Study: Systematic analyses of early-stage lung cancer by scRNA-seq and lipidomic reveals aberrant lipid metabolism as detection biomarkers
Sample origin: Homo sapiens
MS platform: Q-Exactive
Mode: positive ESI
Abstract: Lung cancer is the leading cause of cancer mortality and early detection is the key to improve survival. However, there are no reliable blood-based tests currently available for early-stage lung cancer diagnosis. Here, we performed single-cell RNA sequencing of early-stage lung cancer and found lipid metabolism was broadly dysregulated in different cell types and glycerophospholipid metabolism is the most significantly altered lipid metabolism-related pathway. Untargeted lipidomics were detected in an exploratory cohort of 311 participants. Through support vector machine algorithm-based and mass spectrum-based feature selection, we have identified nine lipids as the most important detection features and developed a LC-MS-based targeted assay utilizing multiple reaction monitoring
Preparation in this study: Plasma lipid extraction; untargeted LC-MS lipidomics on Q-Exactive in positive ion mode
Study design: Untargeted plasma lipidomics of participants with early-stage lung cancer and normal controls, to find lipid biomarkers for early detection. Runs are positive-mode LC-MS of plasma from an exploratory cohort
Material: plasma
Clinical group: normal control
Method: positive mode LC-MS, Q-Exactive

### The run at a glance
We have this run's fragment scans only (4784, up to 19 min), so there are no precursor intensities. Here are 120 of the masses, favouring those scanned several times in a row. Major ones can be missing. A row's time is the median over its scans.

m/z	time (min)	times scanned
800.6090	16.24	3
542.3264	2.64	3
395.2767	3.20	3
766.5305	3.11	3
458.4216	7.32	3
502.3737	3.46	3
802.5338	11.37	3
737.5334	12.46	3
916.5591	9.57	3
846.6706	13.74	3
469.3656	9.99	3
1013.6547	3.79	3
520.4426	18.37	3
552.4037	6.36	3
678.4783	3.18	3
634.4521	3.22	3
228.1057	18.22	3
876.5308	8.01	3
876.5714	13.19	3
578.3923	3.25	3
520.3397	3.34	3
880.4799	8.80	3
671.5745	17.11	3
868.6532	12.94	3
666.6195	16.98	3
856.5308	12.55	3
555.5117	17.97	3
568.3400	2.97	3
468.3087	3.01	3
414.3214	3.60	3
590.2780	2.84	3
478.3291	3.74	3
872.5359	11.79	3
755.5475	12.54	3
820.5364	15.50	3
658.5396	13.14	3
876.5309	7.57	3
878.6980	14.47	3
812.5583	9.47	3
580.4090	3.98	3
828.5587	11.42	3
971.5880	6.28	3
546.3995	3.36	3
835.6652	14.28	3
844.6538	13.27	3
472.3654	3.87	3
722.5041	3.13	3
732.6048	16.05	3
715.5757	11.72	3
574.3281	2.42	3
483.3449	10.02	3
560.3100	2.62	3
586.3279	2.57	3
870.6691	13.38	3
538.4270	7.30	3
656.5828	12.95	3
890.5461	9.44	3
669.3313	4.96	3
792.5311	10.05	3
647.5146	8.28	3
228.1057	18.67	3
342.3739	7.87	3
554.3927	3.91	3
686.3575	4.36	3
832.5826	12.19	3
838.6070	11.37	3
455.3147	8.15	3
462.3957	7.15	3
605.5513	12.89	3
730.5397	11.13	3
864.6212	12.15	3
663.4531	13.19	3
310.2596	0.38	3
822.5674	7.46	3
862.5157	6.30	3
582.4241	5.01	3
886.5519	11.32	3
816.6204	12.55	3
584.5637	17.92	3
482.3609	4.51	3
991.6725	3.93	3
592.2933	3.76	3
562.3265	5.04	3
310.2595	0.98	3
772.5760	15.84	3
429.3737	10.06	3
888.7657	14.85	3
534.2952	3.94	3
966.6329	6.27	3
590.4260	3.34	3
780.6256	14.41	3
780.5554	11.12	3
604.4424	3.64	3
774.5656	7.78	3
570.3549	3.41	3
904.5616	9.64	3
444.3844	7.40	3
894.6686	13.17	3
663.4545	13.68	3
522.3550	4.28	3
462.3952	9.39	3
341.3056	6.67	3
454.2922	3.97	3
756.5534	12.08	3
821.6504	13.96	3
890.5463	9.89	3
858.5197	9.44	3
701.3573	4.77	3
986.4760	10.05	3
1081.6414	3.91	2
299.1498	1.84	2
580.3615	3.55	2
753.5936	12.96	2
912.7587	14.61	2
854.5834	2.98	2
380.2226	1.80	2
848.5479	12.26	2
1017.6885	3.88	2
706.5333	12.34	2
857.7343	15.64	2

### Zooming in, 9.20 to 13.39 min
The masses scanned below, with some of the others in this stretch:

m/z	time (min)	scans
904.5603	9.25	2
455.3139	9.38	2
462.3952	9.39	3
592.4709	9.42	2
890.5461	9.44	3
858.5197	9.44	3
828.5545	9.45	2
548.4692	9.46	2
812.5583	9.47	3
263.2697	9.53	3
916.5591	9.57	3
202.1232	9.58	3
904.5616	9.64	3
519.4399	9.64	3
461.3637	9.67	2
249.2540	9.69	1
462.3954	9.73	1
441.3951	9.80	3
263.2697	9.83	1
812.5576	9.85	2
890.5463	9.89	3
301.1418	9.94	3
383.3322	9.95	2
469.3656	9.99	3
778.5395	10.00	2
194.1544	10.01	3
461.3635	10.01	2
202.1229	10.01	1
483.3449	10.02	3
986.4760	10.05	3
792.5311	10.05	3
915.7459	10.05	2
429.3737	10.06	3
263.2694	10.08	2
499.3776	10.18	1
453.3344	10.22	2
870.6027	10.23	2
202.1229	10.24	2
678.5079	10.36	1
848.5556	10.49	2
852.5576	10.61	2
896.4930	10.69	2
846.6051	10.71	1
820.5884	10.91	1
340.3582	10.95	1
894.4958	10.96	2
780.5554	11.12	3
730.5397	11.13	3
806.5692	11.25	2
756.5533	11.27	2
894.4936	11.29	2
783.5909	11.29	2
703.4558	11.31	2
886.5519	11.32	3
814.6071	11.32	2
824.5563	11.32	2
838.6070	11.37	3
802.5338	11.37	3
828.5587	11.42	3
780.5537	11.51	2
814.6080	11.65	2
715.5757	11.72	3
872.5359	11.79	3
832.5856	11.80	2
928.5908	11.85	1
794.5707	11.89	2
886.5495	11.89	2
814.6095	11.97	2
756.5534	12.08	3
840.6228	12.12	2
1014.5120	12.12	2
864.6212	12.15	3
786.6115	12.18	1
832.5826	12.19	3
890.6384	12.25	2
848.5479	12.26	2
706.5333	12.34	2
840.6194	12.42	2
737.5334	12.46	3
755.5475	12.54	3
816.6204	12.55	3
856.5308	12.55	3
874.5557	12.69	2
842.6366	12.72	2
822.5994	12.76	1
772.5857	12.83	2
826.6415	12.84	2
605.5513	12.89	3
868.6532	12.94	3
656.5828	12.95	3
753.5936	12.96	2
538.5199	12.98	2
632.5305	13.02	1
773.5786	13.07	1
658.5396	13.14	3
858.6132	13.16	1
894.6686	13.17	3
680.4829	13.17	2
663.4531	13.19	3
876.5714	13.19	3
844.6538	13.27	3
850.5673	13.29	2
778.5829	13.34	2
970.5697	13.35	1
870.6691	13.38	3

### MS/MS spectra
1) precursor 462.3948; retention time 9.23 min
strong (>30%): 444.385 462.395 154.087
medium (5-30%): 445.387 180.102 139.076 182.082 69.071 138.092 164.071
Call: The ion is C29H52NO3+.

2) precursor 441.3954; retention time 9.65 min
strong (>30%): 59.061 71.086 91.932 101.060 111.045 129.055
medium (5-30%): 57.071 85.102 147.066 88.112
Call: Peaks explained: 101.060 C5H9O2+, 71.086 C5H11+. Likely formula C27H52O4 ([M+H]+, ion C27H53O4+).
Structure candidates for C27H52O4 [M+H]+, most likely first: CCCCCCCCCCCCCOC(=O)CCCCC(=O)OCCCCCCCC (in silico) 14% | other 86%

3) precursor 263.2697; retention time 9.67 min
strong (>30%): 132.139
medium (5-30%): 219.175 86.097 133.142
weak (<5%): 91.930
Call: Tentative composition C14H35N2O2+.

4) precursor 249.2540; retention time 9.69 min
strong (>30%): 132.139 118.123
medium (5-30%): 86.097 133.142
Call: Small ions: 132.139 C7H18NO+, 118.123 C6H16NO+.

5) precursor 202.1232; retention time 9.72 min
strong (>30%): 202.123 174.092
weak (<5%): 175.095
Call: Tentatively 6-ethoxy-2,4-dimethylquinoline, CCOc1ccc2nc(C)cc(C)c2c1 (C13H15NO, [M+H]+).
Structure candidates for C13H15NO [M+H]+, most likely first: 6-ethoxy-2,4-dimethylquinoline, CCOc1ccc2nc(C)cc(C)c2c1 66% | other 34%

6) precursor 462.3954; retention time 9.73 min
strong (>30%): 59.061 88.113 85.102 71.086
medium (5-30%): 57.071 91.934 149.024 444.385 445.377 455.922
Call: Mass differences fit H2O to 444.385. Small ions: 88.113 C5H14N+, 85.102 C6H13+, 71.086 C5H11+, 59.061 C2H7N2+, 57.071 C4H9+.

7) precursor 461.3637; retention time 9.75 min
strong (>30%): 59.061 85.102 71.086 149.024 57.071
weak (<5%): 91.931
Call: The ion is C29H49O4+. Likely class: Benzene and substituted derivatives.

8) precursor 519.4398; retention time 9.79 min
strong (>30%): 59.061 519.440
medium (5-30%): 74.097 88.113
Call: Small ions: 88.113 C5H14N+, 74.097 C4H12N+, 59.061 C2H7N2+.

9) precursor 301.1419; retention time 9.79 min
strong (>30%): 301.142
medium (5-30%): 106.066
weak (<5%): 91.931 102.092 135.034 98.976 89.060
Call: Small ions: 106.066 C7H8N+, 89.060 C4H9O2+. Often a marker: 89.060 (polyethylene glycol unit); isomers are possible.

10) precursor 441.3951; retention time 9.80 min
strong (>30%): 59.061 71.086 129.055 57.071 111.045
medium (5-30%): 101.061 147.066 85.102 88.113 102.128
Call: Likely formula C27H52O4 ([M+H]+, ion C27H53O4+). Likely class: Fatty Acyls.
Structure candidates for C27H52O4 [M+H]+, most likely first: CCCCCCCCCCCCCOC(=O)CCCCC(=O)OCCCCCCCC (in silico) 14% | other 86%

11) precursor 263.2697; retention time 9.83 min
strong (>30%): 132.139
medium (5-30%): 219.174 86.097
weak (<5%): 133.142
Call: Tentative composition C14H35N2O2+.

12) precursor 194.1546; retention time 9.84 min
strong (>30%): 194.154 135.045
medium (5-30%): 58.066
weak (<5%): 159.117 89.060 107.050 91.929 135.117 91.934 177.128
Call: Likely formula C12H19NO ([M+H]+, ion C12H20NO+).

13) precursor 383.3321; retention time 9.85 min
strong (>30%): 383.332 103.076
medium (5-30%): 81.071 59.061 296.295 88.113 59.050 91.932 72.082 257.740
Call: The ion is C27H43O+. A better scan would help confirm this.

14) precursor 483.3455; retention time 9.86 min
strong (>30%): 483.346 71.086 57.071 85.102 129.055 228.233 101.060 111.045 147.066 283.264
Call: [M+Na]+ of C29H48O4; a weak lead is 2-O-(8-methylnonyl) 1-O-undecyl benzene-1,2-dicarboxylate, CCCCCCCCCCCOC(=O)c1ccccc1C(=O)OCCCCCCCC(C)C or something close to it. Another ion of the same compound would help confirm this.

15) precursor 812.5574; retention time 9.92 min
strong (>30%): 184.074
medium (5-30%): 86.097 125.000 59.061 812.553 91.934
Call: Small ions: 86.097 C5H12N+, 59.061 C2H7N2+.

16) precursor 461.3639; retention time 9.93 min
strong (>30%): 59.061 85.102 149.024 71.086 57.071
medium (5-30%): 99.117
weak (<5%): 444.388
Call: Assigned ions: 149.024 C8H5O3+, 85.102 C6H13+. The ion is C29H49O4+.

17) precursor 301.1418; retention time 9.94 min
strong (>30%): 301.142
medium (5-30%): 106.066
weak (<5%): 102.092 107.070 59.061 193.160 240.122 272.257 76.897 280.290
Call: Small ions: 106.066 C7H8N+, 59.061 C2H7N2+.

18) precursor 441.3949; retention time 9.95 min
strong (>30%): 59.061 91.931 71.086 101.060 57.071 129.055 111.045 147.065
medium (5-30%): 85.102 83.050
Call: Peaks explained: 101.060 C5H9O2+, 71.086 C5H11+. Likely formula C27H52O4 ([M+H]+, ion C27H53O4+).
Structure candidates for C27H52O4 [M+H]+, most likely first: CCCCCCCCCCCCCOC(=O)CCCCC(=O)OCCCCCCCC (in silico) 14% | other 86%

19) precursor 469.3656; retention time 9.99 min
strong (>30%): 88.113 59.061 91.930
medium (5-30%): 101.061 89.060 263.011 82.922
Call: Small ions: 89.060 C4H9O2+, 88.113 C5H14N+, 59.061 C2H7N2+.

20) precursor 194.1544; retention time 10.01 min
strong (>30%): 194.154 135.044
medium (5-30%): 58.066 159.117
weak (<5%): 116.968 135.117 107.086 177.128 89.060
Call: Likely formula C12H19NO ([M+H]+, ion C12H20NO+).

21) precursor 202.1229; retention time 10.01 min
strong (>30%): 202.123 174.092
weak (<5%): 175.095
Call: Tentatively 6-ethoxy-2,4-dimethylquinoline, CCOc1ccc2nc(C)cc(C)c2c1 (C13H15NO, [M+H]+).
Structure candidates for C13H15NO [M+H]+, most likely first: 6-ethoxy-2,4-dimethylquinoline, CCOc1ccc2nc(C)cc(C)c2c1 66% | other 34%

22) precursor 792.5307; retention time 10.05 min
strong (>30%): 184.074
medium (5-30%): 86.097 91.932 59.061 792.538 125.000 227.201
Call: Small ions: 86.097 C5H12N+, 59.061 C2H7N2+.

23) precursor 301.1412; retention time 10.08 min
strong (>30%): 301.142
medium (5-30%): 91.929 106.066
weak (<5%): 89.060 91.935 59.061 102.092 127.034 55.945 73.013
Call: Small ions: 106.066 C7H8N+, 89.060 C4H9O2+, 59.061 C2H7N2+. Often a marker: 89.060 (polyethylene glycol unit); isomers are possible.

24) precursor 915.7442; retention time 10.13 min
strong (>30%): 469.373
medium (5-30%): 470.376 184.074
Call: Tentative composition C58H100NaO6+.

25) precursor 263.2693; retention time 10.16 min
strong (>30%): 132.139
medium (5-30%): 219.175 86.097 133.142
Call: Tentative composition C14H35N2O2+.

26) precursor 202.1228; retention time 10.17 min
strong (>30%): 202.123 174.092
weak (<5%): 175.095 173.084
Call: Tentatively 6-ethoxy-2,4-dimethylquinoline, CCOc1ccc2nc(C)cc(C)c2c1 (C13H15NO, [M+H]+). Likely class: Quinolines and derivatives.
Structure candidates for C13H15NO [M+H]+, most likely first: 6-ethoxy-2,4-dimethylquinoline, CCOc1ccc2nc(C)cc(C)c2c1 67% | other 33%

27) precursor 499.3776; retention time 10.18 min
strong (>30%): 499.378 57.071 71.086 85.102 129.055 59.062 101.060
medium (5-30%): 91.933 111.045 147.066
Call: Tentative formulas, best first: C27H51N2O6+ 0.09. Small ions: 85.102 C6H13+, 71.086 C5H11+, 59.062 C2H7N2+, 57.071 C4H9+.

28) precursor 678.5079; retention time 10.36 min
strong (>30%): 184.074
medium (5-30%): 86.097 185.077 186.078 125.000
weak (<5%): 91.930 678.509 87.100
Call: Peaks explained: 184.074 C5H15NO4P+, 125.000 C2H6O4P+, 86.097 C5H12N+. phosphatidylcholine; PC 28:0; C36H72NO8P; [M+H]+.

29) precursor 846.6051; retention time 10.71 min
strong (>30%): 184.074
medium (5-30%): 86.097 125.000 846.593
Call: Tentative composition C49H85NO8P+. Likely class: Glycerophospholipids.

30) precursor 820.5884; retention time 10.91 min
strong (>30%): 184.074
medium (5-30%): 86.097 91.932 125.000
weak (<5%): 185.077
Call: Assigned product ions: 184.074 C5H15NO4P+, 125.000 C2H6O4P+, 86.097 C5H12N+. The ion is C47H83NO8P+. Likely class: Glycerophospholipids.

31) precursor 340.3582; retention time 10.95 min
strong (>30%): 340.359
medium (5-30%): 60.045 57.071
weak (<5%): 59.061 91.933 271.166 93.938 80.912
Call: Likely formula C22H45NO ([M+H]+, ion C22H46NO+).
Structure candidates for C22H45NO [M+H]+, most likely first: N-icosylacetamide, CCCCCCCCCCCCCCCCCCCCNC(C)=O 47% | Docosanamide, CCCCCCCCCCCCCCCCCCCCCC(N)=O 12% | other 41%

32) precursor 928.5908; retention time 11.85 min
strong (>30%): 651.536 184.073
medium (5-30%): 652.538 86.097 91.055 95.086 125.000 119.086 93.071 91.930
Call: Fragment formulas: 184.073 C5H15NO4P+, 125.000 C2H6O4P+, 119.086 C9H11+, 95.086 C7H11+, 91.055 C7H7+, 86.097 C5H12N+. Precursor ion composition C49H87NO13P+; no structure assigned.

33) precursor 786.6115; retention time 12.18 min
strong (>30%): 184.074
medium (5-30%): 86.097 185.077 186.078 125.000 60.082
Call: Small ions: 86.097 C5H12N+, 60.082 C3H10N+.

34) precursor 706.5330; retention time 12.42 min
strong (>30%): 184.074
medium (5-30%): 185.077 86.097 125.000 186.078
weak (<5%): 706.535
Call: Likely formula C38H76NO8P ([M+H]+, ion C38H77NO8P+).

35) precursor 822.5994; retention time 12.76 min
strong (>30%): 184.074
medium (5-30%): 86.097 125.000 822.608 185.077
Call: The ion is C45H86NNaO8P+. Another ion of the same compound would help confirm this.

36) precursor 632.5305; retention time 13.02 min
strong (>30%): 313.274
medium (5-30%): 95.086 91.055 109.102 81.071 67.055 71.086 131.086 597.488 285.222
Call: Likely formula C39H66O5 ([M+NH4]+, ion C39H70NO5+).

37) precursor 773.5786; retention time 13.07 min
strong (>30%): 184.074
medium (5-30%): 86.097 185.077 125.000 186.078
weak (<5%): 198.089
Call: Tentative composition C42H82N2O8P+. Another ion of the same compound would help confirm this.

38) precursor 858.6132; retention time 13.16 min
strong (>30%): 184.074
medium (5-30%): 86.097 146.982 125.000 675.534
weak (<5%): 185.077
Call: Fragment formulas: 184.074 C5H15NO4P+, 125.000 C2H6O4P+, 86.097 C5H12N+. Tentative composition C47H89NO10P+.

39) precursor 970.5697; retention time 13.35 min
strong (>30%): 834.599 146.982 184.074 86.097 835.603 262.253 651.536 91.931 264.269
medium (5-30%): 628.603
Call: Small ions: 86.097 C5H12N+.

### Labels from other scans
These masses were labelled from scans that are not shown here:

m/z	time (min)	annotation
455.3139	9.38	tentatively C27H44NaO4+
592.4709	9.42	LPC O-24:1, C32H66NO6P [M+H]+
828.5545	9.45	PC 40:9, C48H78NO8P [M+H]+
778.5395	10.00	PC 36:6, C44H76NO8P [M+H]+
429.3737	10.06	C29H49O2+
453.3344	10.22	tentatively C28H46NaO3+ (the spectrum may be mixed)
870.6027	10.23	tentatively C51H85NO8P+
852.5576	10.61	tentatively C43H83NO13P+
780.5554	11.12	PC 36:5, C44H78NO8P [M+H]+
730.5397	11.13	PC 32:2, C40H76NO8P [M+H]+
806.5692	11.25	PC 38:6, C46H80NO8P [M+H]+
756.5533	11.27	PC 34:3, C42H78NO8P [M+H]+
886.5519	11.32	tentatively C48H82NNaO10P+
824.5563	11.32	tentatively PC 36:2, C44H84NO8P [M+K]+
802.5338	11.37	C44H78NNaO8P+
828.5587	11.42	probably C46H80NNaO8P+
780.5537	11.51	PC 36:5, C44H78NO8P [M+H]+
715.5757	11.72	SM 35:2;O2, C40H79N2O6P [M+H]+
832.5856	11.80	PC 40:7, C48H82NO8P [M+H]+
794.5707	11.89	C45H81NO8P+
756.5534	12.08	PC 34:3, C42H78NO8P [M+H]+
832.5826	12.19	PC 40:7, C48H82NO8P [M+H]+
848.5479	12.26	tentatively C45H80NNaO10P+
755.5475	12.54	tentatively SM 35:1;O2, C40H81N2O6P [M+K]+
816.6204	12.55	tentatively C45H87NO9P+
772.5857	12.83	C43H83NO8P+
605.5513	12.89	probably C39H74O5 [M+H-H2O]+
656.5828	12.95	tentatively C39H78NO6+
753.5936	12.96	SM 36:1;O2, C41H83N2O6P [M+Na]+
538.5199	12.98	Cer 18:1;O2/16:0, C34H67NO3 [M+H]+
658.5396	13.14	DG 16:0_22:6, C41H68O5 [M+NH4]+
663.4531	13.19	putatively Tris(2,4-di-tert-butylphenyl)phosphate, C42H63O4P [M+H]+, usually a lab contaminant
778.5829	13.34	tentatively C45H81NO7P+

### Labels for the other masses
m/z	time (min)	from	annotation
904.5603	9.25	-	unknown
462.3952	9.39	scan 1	C29H52NO3+
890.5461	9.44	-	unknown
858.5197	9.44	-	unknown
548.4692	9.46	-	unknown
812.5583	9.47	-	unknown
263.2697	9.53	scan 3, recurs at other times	tentatively C14H35N2O2+ (perhaps background, or a peak's tail)
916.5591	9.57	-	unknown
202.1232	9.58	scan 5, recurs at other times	tentatively 6-ethoxy-2,4-dimethylquinoline, C13H15NO [M+H]+ (perhaps background, or a peak's tail)
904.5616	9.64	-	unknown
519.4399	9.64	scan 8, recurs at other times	unknown (perhaps background, or a peak's tail)
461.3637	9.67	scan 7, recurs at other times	C29H49O4+ (perhaps background, or a peak's tail)
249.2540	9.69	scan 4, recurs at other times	unknown (perhaps background, or a peak's tail)
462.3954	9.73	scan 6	unknown
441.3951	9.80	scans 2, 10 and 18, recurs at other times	probably C27H52O4 [M+H]+ (perhaps background, or a peak's tail)
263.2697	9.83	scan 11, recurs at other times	tentatively C14H35N2O2+ (perhaps background, or a peak's tail)
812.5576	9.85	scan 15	unknown
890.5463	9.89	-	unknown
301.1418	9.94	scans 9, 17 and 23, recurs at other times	unknown (perhaps background, or a peak's tail)
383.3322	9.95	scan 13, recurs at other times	probably C27H43O+ (perhaps background, or a peak's tail)
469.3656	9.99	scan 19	unknown
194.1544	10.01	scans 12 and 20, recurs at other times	probably C12H19NO [M+H]+ (perhaps background, or a peak's tail)
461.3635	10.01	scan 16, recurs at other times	C29H49O4+ (perhaps background, or a peak's tail)
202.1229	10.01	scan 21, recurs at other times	tentatively 6-ethoxy-2,4-dimethylquinoline, C13H15NO [M+H]+ (perhaps background, or a peak's tail)
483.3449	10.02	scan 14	tentatively 2-O-(8-methylnonyl) 1-O-undecyl benzene-1,2-dicarboxylate or an isomer, C29H48O4 [M+Na]+, usually a lab contaminant
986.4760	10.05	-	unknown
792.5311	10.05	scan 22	unknown
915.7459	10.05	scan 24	tentatively C58H100NaO6+
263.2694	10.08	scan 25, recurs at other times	tentatively C14H35N2O2+ (perhaps background, or a peak's tail)
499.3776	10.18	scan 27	unknown
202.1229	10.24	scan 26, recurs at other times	tentatively 6-ethoxy-2,4-dimethylquinoline, C13H15NO [M+H]+ (perhaps background, or a peak's tail)
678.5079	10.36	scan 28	PC 28:0, C36H72NO8P [M+H]+
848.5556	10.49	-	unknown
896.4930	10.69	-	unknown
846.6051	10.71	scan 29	tentatively C49H85NO8P+
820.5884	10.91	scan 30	C47H83NO8P+
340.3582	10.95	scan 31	probably C22H45NO [M+H]+
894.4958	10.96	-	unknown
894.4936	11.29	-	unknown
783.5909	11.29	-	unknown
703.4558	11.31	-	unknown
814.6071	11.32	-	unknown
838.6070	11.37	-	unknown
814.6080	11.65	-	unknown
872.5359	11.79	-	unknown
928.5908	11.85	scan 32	C49H87NO13P+
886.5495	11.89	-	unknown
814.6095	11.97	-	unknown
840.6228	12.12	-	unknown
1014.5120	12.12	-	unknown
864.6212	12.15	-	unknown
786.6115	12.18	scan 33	unknown
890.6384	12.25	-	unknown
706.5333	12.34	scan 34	probably C38H76NO8P [M+H]+
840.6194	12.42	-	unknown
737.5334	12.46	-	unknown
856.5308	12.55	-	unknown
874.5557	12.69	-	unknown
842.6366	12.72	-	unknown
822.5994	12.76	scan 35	probably C45H86NNaO8P+
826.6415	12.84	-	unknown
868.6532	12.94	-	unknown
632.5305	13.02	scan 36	probably C39H66O5 [M+NH4]+
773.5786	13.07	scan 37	tentatively C42H82N2O8P+
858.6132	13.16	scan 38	tentatively C47H89NO10P+
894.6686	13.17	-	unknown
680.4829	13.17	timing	probably [M+NH4]+ of the molecule that gives 663.4531 (putatively Tris(2,4-di-tert-butylphenyl)phosphate), usually a lab contaminant
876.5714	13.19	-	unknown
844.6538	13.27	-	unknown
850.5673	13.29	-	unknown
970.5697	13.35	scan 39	unknown
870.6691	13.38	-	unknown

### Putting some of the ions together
- At 13.19 min, 2 masses probably come from one molecule, putatively Tris(2,4-di-tert-butylphenyl)phosphate (C42H63O4P), usually a lab contaminant: 663.4531 [M+H]+ and 680.4829 [M+NH4]+.